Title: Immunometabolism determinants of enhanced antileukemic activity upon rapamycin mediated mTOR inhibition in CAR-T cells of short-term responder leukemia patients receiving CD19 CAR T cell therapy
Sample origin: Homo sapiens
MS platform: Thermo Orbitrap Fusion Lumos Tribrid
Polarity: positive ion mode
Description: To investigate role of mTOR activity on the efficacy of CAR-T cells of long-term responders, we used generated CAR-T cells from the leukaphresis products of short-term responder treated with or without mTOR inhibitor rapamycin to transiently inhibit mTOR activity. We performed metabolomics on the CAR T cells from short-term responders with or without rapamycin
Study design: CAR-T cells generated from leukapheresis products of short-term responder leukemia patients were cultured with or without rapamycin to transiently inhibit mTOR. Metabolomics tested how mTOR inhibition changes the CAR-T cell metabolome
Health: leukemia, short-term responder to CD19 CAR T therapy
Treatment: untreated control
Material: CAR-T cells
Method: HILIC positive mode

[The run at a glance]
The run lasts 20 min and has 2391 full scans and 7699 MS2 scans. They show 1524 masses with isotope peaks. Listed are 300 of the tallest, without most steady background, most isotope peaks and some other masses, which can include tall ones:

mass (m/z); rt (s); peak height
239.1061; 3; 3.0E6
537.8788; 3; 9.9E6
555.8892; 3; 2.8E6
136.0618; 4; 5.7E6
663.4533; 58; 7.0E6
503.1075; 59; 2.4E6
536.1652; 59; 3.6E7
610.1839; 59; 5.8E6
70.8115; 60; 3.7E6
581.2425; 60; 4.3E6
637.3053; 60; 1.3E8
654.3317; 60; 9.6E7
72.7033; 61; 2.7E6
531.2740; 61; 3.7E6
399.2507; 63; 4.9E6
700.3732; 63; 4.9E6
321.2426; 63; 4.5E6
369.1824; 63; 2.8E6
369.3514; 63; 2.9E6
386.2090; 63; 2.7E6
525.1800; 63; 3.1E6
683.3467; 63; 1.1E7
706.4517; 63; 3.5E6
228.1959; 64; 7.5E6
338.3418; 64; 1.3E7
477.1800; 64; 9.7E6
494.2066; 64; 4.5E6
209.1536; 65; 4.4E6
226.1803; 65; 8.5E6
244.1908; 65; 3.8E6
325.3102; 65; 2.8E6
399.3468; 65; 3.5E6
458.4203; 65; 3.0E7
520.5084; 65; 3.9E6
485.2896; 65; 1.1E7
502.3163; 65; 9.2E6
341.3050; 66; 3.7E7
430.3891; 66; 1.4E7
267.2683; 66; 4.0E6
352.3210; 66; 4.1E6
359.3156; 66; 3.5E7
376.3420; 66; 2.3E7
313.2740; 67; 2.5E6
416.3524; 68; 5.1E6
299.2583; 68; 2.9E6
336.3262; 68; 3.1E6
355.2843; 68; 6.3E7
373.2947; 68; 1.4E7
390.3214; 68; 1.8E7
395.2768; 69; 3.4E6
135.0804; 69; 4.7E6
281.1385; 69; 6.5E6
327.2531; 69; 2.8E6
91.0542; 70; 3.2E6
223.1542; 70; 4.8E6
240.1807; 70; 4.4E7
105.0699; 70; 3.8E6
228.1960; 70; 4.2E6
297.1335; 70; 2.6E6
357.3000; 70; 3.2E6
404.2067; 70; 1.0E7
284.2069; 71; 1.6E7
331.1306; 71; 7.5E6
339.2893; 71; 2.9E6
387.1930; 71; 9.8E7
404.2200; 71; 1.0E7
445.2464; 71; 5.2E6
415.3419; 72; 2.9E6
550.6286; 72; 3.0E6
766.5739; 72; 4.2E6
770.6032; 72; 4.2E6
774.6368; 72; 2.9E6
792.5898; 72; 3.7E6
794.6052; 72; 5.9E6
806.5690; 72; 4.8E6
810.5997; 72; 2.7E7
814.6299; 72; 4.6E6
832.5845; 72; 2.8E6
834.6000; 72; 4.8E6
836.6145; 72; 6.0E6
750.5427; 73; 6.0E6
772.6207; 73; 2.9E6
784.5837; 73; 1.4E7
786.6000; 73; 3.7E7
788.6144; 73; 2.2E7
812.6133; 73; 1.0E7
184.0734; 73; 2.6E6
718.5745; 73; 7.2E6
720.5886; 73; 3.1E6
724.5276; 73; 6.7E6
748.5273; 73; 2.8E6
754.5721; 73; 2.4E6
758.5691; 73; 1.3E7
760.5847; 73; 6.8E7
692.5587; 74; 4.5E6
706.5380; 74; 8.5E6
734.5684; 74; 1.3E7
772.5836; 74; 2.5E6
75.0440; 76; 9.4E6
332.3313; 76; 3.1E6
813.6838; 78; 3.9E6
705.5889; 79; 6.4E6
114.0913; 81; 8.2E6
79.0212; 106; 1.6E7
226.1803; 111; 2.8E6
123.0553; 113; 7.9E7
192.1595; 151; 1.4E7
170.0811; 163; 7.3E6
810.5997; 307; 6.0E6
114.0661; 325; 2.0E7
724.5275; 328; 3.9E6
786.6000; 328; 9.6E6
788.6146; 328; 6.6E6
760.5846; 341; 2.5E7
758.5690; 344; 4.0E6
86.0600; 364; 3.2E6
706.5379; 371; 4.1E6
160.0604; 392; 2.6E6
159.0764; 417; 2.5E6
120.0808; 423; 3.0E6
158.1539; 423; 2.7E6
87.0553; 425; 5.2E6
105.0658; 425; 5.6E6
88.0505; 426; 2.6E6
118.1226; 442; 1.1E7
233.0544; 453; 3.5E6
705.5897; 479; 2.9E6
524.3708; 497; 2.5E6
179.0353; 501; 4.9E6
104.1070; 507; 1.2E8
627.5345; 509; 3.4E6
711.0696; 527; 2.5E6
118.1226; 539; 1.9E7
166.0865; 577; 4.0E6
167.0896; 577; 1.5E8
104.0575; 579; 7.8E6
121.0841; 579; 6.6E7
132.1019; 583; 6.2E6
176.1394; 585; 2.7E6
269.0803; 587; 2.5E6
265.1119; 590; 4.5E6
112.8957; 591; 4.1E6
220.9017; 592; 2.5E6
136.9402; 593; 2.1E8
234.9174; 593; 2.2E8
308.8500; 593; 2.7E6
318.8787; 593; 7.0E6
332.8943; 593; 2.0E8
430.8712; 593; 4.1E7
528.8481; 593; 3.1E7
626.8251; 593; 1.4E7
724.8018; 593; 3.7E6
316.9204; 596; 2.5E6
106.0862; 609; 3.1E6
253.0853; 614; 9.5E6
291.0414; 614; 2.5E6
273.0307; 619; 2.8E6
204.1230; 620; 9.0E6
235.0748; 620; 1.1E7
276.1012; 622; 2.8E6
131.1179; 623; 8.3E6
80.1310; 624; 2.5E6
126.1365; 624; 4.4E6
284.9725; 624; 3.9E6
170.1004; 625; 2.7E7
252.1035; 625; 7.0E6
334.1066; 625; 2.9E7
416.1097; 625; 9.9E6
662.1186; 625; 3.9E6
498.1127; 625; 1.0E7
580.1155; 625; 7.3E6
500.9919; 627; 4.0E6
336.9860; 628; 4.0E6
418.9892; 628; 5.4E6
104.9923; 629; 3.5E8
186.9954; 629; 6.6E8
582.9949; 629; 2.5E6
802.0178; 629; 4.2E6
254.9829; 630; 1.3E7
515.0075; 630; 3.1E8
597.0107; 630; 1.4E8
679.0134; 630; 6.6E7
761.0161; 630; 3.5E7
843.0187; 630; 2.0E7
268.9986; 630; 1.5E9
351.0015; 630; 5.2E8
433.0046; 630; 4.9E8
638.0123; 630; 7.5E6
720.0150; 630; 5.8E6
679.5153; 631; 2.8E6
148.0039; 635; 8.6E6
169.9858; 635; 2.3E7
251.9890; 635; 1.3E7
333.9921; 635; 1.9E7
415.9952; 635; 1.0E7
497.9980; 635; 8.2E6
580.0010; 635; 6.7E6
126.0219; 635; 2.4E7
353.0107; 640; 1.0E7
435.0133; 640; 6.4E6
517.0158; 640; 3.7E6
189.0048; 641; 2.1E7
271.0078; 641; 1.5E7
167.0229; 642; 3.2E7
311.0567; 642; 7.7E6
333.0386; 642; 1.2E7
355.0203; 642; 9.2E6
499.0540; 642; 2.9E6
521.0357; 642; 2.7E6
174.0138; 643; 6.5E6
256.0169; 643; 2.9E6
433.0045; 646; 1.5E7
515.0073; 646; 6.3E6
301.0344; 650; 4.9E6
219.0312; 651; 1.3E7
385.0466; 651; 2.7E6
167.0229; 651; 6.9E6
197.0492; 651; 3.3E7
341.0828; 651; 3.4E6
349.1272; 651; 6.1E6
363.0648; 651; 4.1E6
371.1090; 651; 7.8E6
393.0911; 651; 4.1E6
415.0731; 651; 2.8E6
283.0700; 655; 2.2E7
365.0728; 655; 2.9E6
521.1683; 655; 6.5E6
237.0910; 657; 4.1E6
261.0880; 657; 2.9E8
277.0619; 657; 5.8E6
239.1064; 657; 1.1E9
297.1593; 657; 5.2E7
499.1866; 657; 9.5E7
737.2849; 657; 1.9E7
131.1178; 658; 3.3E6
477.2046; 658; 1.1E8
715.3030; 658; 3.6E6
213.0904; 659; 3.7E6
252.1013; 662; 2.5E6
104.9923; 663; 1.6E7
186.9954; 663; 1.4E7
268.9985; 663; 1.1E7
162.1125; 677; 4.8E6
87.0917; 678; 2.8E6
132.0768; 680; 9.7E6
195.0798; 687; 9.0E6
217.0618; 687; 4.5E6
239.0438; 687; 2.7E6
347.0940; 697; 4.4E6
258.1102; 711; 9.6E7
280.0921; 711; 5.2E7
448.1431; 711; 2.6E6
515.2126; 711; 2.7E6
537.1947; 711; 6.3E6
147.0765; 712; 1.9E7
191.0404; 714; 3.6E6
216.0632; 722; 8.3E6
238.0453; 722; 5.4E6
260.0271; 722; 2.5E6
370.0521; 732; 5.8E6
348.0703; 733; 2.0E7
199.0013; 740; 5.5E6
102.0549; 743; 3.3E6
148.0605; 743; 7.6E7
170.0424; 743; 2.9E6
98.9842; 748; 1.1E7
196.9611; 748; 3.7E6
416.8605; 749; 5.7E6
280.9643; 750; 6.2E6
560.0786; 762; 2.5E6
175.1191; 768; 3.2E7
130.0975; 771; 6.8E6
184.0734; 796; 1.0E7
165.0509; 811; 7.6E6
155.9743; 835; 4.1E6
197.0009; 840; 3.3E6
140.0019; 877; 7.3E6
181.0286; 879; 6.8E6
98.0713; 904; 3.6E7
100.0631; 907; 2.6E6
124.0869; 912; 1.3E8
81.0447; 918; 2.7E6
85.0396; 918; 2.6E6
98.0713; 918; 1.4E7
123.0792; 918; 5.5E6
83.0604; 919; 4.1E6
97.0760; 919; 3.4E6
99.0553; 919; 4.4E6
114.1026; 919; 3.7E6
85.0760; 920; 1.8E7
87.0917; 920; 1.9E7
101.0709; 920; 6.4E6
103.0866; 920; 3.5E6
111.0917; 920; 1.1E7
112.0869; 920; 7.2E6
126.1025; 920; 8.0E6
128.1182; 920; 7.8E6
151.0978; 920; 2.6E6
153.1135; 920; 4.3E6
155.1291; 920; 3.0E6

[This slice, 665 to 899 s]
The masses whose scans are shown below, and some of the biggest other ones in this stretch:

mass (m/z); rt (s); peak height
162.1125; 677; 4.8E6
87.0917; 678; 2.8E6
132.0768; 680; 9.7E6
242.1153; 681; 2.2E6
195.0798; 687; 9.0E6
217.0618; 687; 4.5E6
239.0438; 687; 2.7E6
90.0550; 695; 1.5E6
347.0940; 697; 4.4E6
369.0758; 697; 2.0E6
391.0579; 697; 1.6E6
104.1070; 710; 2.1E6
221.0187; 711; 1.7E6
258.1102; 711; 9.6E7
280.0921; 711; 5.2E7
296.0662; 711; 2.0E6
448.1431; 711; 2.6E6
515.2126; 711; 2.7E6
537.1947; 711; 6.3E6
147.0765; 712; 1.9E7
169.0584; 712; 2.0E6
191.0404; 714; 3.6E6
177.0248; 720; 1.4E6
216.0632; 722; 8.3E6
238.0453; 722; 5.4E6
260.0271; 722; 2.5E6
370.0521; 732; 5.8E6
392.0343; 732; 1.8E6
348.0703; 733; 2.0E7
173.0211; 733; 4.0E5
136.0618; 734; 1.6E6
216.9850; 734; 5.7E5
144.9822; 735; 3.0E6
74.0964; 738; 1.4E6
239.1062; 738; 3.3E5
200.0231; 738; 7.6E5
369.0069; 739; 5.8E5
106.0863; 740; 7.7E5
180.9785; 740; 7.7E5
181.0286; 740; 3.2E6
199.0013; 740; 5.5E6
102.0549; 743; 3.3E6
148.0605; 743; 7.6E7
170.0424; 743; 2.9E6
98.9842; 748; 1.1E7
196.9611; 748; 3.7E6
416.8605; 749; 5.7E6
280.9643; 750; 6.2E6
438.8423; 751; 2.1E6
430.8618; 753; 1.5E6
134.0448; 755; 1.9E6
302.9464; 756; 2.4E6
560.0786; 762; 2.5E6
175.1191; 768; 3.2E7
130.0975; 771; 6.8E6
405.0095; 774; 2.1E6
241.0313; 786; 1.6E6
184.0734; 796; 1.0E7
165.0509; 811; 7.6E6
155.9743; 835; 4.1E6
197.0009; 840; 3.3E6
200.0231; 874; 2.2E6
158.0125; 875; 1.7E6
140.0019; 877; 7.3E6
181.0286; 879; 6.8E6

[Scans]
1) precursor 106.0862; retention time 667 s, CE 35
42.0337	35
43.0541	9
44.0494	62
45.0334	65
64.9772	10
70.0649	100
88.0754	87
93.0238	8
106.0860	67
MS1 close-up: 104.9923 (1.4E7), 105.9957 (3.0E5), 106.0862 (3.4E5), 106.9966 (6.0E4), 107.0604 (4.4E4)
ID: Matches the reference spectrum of Diethanolamine. Formula C4H11NO2, ion [M+H]+, structure OCCNCCO.
Assigned peaks: 106.0860: precursor; 88.0754: C4H10NO+ loss of H2O; 70.0649: C4H8N+ loss of 2 H2O; 45.0334: C2H5O+ loss of C2H7NO; 44.0494: C2H6N+ loss of C2H6O2; 43.0541: C3H7+ loss of CH5NO2; 42.0337: C2H4N+

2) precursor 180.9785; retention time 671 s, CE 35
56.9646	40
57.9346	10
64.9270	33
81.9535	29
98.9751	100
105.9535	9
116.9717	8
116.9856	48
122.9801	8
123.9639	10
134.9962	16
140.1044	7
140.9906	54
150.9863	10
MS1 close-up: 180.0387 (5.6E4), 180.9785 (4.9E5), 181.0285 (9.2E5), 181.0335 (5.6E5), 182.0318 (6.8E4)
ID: Reads as inorganic or metal-containing ion. Estimated probability 0.80. The spectrum may be mixed.

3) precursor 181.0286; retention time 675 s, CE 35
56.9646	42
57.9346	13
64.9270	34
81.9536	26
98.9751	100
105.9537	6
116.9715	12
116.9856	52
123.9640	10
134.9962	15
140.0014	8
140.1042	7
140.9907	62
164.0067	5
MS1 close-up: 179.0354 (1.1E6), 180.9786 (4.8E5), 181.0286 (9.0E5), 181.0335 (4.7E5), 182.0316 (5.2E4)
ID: Reads as inorganic or metal-containing ion. Estimated probability 0.80. The spectrum may be mixed.

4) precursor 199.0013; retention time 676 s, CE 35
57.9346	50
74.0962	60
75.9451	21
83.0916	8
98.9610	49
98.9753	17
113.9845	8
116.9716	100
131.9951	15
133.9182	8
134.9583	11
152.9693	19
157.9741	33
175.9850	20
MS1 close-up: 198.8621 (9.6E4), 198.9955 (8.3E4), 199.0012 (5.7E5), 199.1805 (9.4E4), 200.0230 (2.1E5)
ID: Reads as inorganic or metal-containing ion. Estimated probability 0.80.

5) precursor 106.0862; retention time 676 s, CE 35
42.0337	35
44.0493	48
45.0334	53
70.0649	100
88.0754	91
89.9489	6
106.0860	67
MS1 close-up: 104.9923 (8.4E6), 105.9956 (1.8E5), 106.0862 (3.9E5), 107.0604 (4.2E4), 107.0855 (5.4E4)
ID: Level 2: Diethanolamine | C4H11NO2 | [M+H]+ | OCCNCCO Regioisomers cannot be ruled out by MS2.
Assigned peaks: 106.0860: precursor; 88.0754: C4H10NO+ loss of H2O; 70.0649: C4H8N+ loss of 2 H2O; 45.0334: C2H5O+ loss of C2H7NO; 44.0493: C2H6N+ loss of C2H6O2; 42.0337: C2H4N+

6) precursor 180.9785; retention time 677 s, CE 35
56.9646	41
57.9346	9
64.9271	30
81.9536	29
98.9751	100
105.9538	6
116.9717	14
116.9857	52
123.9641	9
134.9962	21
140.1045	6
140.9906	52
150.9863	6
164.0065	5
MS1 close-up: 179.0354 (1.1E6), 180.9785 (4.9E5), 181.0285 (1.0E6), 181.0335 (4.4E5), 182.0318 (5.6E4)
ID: Reads as inorganic or metal-containing ion. Estimated probability 0.80. The spectrum may be mixed.

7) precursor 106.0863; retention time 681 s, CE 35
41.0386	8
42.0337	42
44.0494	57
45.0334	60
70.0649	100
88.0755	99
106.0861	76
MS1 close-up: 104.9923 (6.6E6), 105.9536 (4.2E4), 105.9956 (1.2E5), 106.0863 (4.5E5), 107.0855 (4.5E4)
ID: Putatively Diethanolamine (C4H11NO2, [M+H]+): C(O)CNCCO.
Assigned peaks: 106.0861: precursor; 88.0755: C4H10NO+ loss of H2O; 70.0649: C4H8N+ loss of 2 H2O; 45.0334: C2H5O+ loss of C2H7NO; 44.0494: C2H6N+ loss of C2H6O2; 42.0337: C2H4N+; 41.0386: C3H5+

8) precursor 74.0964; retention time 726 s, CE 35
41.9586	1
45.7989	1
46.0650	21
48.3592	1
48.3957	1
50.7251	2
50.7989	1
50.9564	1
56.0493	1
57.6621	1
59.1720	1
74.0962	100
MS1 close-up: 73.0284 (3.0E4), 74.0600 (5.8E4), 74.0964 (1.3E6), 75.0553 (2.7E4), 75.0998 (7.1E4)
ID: The ion is C4H12N+. Estimated probability 1.00. Class: Organonitrogen compounds. Possibly formed in the source.
Assigned peaks: 74.0962: precursor; 46.0650: C2H8N+ loss of C2H4

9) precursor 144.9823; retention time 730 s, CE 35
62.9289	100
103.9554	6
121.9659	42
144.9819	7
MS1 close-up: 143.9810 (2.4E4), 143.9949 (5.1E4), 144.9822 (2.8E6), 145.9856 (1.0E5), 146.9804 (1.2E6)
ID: Reads as inorganic or metal-containing ion. Estimated probability 0.80.

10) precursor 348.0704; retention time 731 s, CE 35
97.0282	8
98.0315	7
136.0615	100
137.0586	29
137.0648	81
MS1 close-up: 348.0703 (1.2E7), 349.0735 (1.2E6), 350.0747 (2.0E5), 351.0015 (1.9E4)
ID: [M+H]+ of C10H14N5O7P; probably adenosine 5'-monophosphate, Nc1ncnc2c1ncn2C1OC(COP(=O)(O)O)C(O)C1O or a near isomer. Estimated probability 0.85. Class: Purine nucleotides.
Candidates for C10H14N5O7P [M+H]+, with the chance of each: adenosine 5'-monophosphate, Nc1ncnc2c1ncn2C1OC(COP(=O)(O)O)C(O)C1O, p=27%; 2'-Adenylic acid, Nc1ncnc2c1ncn2C1OC(CO)C(O)C1OP(=O)(O)O, p=8%; 3'-AMP, Nc1ncnc2c1ncn2C1OC(CO)C(OP(=O)(O)O)C1O, p=4%; Alpha-adenosine monophosphate, Nc1ncnc2ncn(C3OC(COP(=O)(O)O)C(O)C3O)c12, p=3%; 7-(5-O-phosphono-ribofuranosyl)-7H-purin-2-amine, N=c1nc2ncn(C3OC(COP(=O)(O)O)C(O)C3O)c2c[nH]1, p=3%; none of these, p=55%
Assigned peaks: 136.0615: C5H6N5+; 97.0282: C5H5O2+

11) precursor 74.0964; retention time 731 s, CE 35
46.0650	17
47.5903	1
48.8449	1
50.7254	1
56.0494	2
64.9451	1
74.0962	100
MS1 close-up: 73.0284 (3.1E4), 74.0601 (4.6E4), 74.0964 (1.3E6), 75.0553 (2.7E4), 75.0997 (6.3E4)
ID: The ion is C4H12N+. Possibly formed in the source. Estimated probability 1.00.
Assigned peaks: 74.0962: precursor; 46.0650: C2H8N+ loss of C2H4

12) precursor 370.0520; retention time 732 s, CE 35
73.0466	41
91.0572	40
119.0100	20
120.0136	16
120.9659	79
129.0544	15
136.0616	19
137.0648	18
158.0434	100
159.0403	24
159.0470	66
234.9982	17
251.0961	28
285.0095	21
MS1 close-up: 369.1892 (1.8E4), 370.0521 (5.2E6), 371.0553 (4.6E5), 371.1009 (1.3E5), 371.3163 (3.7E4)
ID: Elutes with scan 10, and the two masses fit one molecule, C10H14N5O7P, as [M+H]+ there and [M+Na]+ here. [M+Na]+ of C10H14N5O7P; probably adenosine 5'-monophosphate, Nc1ncnc2c1ncn2C1OC(COP(=O)(O)O)C(O)C1O or a near isomer.

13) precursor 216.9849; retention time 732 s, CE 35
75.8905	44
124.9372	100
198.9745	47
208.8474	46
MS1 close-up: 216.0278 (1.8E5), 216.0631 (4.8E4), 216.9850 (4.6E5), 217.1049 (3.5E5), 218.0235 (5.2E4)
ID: Reads as inorganic or metal-containing ion. Estimated probability 0.65.

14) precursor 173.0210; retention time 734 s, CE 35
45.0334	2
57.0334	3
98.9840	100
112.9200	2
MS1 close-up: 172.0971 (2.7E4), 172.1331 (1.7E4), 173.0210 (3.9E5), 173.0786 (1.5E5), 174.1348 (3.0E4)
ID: Ion C3H10O6P+, likely [M+H]+ of C3H9O6P; structure open. Estimated probability 0.82.
Candidates for C3H9O6P [M+H]+, with the chance of each: Glycerol 3-phosphate, O=P(O)(O)OCC(O)CO, p=11%; 1,1-dihydroxypropan-2-yl dihydrogen phosphate, CC(OP(=O)(O)O)C(O)O, p=5%; none of these, p=84%
Assigned peaks: 98.9840: H4O4P+ loss of C3H6O2

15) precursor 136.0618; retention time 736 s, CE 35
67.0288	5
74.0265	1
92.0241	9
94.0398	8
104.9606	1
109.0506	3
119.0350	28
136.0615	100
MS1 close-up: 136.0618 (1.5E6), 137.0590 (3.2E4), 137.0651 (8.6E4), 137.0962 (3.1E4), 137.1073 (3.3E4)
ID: The ion is C5H6N5+. Possibly formed in the source. Estimated probability 1.00.
Assigned peaks: 136.0615: precursor; 119.0350: C5H3N4+ loss of NH3; 109.0506: C4H5N4+ loss of HCN; 94.0398: C4H4N3+ loss of CH2N2; 92.0241: C4H2N3+ loss of CH4N2; 67.0288: C3H3N2+ loss of C2H3N3

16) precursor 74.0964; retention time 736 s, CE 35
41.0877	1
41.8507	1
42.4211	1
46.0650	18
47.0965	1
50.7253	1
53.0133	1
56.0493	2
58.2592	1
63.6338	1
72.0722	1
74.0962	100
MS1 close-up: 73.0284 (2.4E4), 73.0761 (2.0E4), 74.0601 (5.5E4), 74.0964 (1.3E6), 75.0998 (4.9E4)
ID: The ion is C4H12N+. Possibly formed in the source. Estimated probability 1.00.
Assigned peaks: 74.0962: precursor; 46.0650: C2H8N+ loss of C2H4

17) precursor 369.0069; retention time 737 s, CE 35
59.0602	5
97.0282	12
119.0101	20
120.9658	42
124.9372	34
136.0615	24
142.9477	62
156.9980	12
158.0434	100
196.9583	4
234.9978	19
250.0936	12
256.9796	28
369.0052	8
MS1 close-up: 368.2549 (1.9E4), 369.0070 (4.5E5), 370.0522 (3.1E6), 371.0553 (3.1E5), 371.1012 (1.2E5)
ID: Low-mass fragments fit 136.0615 C5H6N5+, 97.0282 C5H5O2+.

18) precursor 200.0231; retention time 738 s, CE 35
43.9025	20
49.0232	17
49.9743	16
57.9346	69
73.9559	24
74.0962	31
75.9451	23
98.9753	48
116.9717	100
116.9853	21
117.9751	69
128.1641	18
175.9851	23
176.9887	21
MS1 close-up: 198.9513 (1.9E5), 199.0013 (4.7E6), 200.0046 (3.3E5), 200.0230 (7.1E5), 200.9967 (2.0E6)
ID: Reads as inorganic or metal-containing ion. Estimated probability 0.80.

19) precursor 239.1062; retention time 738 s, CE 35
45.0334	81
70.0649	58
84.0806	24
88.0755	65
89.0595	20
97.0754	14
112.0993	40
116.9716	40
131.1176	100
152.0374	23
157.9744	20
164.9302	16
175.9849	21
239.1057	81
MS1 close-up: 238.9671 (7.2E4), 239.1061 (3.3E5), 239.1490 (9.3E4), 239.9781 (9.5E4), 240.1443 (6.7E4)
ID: C8H18N2O4S, [M+H]+: 4-(2-Hydroxyethyl)-1-piperazineethanesulfonic acid or an isomer (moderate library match). O=S(=O)([O-])CCN1CC[NH+](CCO)CC1.
Assigned peaks: 239.1057: precursor; 152.0374: C4H10NO3S+ loss of C4H9NO; 131.1176: C6H15N2O+ loss of C2H4O3S; 97.0754: C5H9N2+; 88.0755: C4H10NO+ loss of C4H9NO3S; 84.0806: C5H10N+ loss of C3H9NO4S; 70.0649: C4H8N+ loss of C4H11NO4S; 45.0334: C2H5O+ loss of C6H14N2O3S

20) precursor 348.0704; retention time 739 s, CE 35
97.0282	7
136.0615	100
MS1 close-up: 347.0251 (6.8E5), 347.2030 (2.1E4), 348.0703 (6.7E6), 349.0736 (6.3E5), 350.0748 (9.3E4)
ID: [M+H]+ of C10H14N5O7P, probably adenosine 5'-monophosphate, Nc1ncnc2c1ncn2C1OC(COP(=O)(O)O)C(O)C1O. Estimated probability 0.79.
Candidates for C10H14N5O7P [M+H]+, with the chance of each: adenosine 5'-monophosphate, Nc1ncnc2c1ncn2C1OC(COP(=O)(O)O)C(O)C1O, p=79%; 2'-Adenylic acid, Nc1ncnc2c1ncn2C1OC(CO)C(O)C1OP(=O)(O)O, p=5%; 3'-AMP, Nc1ncnc2c1ncn2C1OC(CO)C(OP(=O)(O)O)C1O, p=4%; 7-(5-O-phosphono-ribofuranosyl)-7H-purin-2-amine, N=c1nc2ncn(C3OC(COP(=O)(O)O)C(O)C3O)c2c[nH]1, p=3%; none of these, p=9%
Assigned peaks: 136.0615: C5H6N5+ protonated adenine; 97.0282: C5H5O2+

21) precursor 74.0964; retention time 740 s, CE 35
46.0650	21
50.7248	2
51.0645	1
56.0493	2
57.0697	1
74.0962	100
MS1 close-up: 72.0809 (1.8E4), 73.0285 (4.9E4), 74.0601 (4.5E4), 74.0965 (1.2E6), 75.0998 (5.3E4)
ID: The ion is C4H12N+. Possibly formed in the source. Estimated probability 1.00.
Assigned peaks: 74.0962: precursor; 57.0697: C4H9+ loss of NH3; 46.0650: C2H8N+ loss of C2H4

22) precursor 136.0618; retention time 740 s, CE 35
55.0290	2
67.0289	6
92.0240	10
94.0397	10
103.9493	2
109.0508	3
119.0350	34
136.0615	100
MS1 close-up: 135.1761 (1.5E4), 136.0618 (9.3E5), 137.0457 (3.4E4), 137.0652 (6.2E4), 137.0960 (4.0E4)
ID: C5H5N5, seen as [M+H]+. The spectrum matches Adenine, Nc1ncnc2[nH]cnc12 (MSI level 2).
Assigned peaks: 136.0615: precursor; 119.0350: C5H3N4+ loss of NH3; 109.0508: C4H5N4+ loss of HCN; 94.0397: C4H4N3+ loss of CH2N2; 92.0240: C4H2N3+ loss of CH4N2; 67.0289: C3H3N2+ loss of C2H3N3; 55.0290: C2H3N2+ loss of C3H3N3

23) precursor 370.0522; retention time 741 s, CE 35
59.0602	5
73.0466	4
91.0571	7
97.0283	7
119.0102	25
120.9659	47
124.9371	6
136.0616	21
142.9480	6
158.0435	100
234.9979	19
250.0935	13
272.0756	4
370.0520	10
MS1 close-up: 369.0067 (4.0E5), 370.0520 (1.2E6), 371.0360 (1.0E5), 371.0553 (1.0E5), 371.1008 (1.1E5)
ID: Elutes with scan 10, and the two masses fit one molecule, C10H14N5O7P, as [M+H]+ there and [M+Na]+ here. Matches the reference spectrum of adenosine 5'-monophosphate. Formula C10H14N5O7P, ion [M+Na]+, structure Nc1ncnc2c1ncn2C1OC(COP(=O)(O)O)C(O)C1O.
Assigned peaks: 370.0520: precursor; 136.0616: C5H6N5+ protonated adenine; 119.0102: C5H4NaO2+; 97.0283: C5H5O2+

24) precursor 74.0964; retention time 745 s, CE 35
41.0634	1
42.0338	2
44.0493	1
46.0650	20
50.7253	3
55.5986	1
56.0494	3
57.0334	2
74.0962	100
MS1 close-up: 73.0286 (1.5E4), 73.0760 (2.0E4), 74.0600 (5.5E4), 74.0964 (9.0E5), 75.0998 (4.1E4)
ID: The ion is C4H12N+. Possibly formed in the source. Estimated probability 1.00.
Assigned peaks: 74.0962: precursor; 46.0650: C2H8N+ loss of C2H4; 44.0493: C2H6N+ loss of C2H6

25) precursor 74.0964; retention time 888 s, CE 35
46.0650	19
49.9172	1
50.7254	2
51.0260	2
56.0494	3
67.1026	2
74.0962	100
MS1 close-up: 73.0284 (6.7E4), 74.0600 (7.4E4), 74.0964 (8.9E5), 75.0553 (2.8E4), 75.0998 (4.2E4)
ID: The ion is C4H12N+. Possibly formed in the source. Estimated probability 1.00.
Assigned peaks: 74.0962: precursor; 46.0650: C2H8N+ loss of C2H4

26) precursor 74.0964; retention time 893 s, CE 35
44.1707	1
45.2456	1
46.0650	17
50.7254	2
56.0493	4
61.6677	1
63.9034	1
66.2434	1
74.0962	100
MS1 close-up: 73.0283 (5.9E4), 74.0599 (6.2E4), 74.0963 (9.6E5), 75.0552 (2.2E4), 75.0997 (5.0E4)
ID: The ion is C4H12N+. Possibly formed in the source. Estimated probability 1.00.
Assigned peaks: 74.0962: precursor; 46.0650: C2H8N+ loss of C2H4

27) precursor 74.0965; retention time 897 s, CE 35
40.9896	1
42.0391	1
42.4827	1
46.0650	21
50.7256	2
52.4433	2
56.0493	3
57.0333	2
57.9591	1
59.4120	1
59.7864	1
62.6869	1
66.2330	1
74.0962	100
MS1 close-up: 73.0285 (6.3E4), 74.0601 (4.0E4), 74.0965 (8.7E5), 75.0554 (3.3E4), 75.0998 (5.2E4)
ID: The ion is C4H12N+. Possibly formed in the source. Estimated probability 1.00.
Assigned peaks: 74.0962: precursor; 46.0650: C2H8N+ loss of C2H4

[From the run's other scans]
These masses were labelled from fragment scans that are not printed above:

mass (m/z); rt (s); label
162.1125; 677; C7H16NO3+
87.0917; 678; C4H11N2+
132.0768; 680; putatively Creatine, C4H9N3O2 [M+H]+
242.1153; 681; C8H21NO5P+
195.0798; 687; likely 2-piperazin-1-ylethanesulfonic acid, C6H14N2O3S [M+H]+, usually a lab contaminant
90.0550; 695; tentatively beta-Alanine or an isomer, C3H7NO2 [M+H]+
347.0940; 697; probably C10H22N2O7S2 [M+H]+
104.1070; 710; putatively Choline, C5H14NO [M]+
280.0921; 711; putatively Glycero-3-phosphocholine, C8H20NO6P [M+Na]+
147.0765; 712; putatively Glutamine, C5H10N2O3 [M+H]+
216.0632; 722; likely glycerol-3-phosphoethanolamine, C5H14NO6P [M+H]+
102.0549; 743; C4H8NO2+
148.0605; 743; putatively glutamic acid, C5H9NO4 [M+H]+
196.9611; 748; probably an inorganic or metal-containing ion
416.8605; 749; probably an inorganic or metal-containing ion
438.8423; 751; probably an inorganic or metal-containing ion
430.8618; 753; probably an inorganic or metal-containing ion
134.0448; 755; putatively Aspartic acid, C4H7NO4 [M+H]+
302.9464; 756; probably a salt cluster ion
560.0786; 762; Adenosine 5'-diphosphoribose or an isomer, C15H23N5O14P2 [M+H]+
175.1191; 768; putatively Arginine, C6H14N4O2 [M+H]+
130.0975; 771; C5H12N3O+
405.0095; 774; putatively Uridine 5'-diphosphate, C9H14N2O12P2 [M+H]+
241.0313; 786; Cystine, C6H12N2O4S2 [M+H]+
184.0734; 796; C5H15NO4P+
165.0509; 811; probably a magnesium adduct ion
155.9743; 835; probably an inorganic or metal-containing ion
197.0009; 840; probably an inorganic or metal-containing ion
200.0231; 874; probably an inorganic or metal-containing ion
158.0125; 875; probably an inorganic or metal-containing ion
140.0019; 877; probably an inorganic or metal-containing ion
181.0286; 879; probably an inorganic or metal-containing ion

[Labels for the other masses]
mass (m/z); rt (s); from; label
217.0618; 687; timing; probably [M+Na]+ of the molecule that gives 195.0798 (likely 2-piperazin-1-ylethanesulfonic acid), usually a lab contaminant
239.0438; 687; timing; probably [M+2Na-H]+ of the molecule that gives 195.0798 (likely 2-piperazin-1-ylethanesulfonic acid), usually a lab contaminant
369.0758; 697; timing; probably [M+Na]+ of the molecule that gives 347.0940 (C10H22N2O7S2)
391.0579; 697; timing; probably [M+2Na-H]+ of the molecule that gives 347.0940 (C10H22N2O7S2)
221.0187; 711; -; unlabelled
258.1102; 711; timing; probably [M+H]+ of the molecule that gives 280.0921 (putatively Glycero-3-phosphocholine)
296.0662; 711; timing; probably [M+K]+ of the molecule that gives 280.0921 (putatively Glycero-3-phosphocholine)
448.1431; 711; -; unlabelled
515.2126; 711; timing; probably [2M+H]+ of the molecule that gives 280.0921 (putatively Glycero-3-phosphocholine)
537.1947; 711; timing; probably [2M+Na]+ of the molecule that gives 280.0921 (putatively Glycero-3-phosphocholine)
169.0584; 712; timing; probably [M+Na]+ of the molecule that gives 147.0765 (putatively Glutamine)
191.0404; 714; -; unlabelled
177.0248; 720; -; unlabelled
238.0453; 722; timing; probably [M+Na]+ of the molecule that gives 216.0632 (likely glycerol-3-phosphoethanolamine)
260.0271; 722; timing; probably [M+2Na-H]+ of the molecule that gives 216.0632 (likely glycerol-3-phosphoethanolamine)
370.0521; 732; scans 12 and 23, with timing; probably [M+Na]+ of the molecule that gives 348.0703 (likely adenosine 5'-monophosphate or an isomer)
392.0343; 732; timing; probably [M+2Na-H]+ of the molecule that gives 348.0703 (likely adenosine 5'-monophosphate or an isomer)
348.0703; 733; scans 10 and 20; likely adenosine 5'-monophosphate or an isomer, C10H14N5O7P [M+H]+
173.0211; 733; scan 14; probably C3H9O6P [M+H]+
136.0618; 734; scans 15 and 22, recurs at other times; putatively Adenine, C5H5N5 [M+H]+ (perhaps background, or a peak's tail)
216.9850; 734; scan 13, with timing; probably [M+2Na-H]+ of the molecule that gives 173.0211 (C3H9O6P)
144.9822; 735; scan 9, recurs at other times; probably an inorganic or metal-containing ion (perhaps background, or a peak's tail)
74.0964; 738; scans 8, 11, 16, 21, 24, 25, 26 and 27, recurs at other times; C4H12N+ (perhaps background, or a peak's tail)
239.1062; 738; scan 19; tentatively 4-(2-Hydroxyethyl)-1-piperazineethanesulfonic acid or an isomer, C8H18N2O4S [M+H]+, usually a lab contaminant
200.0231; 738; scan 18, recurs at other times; probably an inorganic or metal-containing ion (perhaps background, or a peak's tail)
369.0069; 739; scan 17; unlabelled
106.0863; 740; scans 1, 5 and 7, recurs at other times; putatively Diethanolamine, C4H11NO2 [M+H]+, usually a lab contaminant (perhaps background, or a peak's tail)
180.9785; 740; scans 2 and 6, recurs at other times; probably an inorganic or metal-containing ion (perhaps background, or a peak's tail)
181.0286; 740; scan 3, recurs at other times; probably an inorganic or metal-containing ion (perhaps background, or a peak's tail)
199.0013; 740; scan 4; probably an inorganic or metal-containing ion
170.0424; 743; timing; probably [M+Na]+ of the molecule that gives 148.0605 (putatively glutamic acid)
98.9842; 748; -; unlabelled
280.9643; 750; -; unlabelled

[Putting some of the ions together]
- At 687 s, 3 masses probably come from one molecule, likely 2-piperazin-1-ylethanesulfonic acid (C6H14N2O3S), usually a lab contaminant: 195.0798 [M+H]+, 217.0618 [M+Na]+ and 239.0438 [M+2Na-H]+.
- At 697 s, 3 masses probably come from one molecule, C10H22N2O7S2: 347.0940 [M+H]+, 369.0758 [M+Na]+ and 391.0579 [M+2Na-H]+.
- At 711 s, 5 masses probably come from one molecule, putatively Glycero-3-phosphocholine (C8H20NO6P): 280.0921 [M+Na]+, 258.1102 [M+H]+, 296.0662 [M+K]+, 515.2126 [2M+H]+ and 537.1947 [2M+Na]+.
- At 712 s, 2 masses probably come from one molecule, putatively Glutamine (C5H10N2O3): 147.0765 [M+H]+ and 169.0584 [M+Na]+.
- At 722 s, 3 masses probably come from one molecule, likely glycerol-3-phosphoethanolamine (C5H14NO6P): 216.0632 [M+H]+, 238.0453 [M+Na]+ and 260.0271 [M+2Na-H]+.
- At 733 s, 3 masses probably come from one molecule, likely adenosine 5'-monophosphate or an isomer (C10H14N5O7P): 348.0703 [M+H]+, 370.0521 [M+Na]+ and 392.0343 [M+2Na-H]+.
- At 733 s, 2 masses probably come from one molecule, C3H9O6P: 173.0211 [M+H]+ and 216.9850 [M+2Na-H]+.
- At 743 s, 2 masses probably come from one molecule, putatively glutamic acid (C5H9NO4): 148.0605 [M+H]+ and 170.0424 [M+Na]+.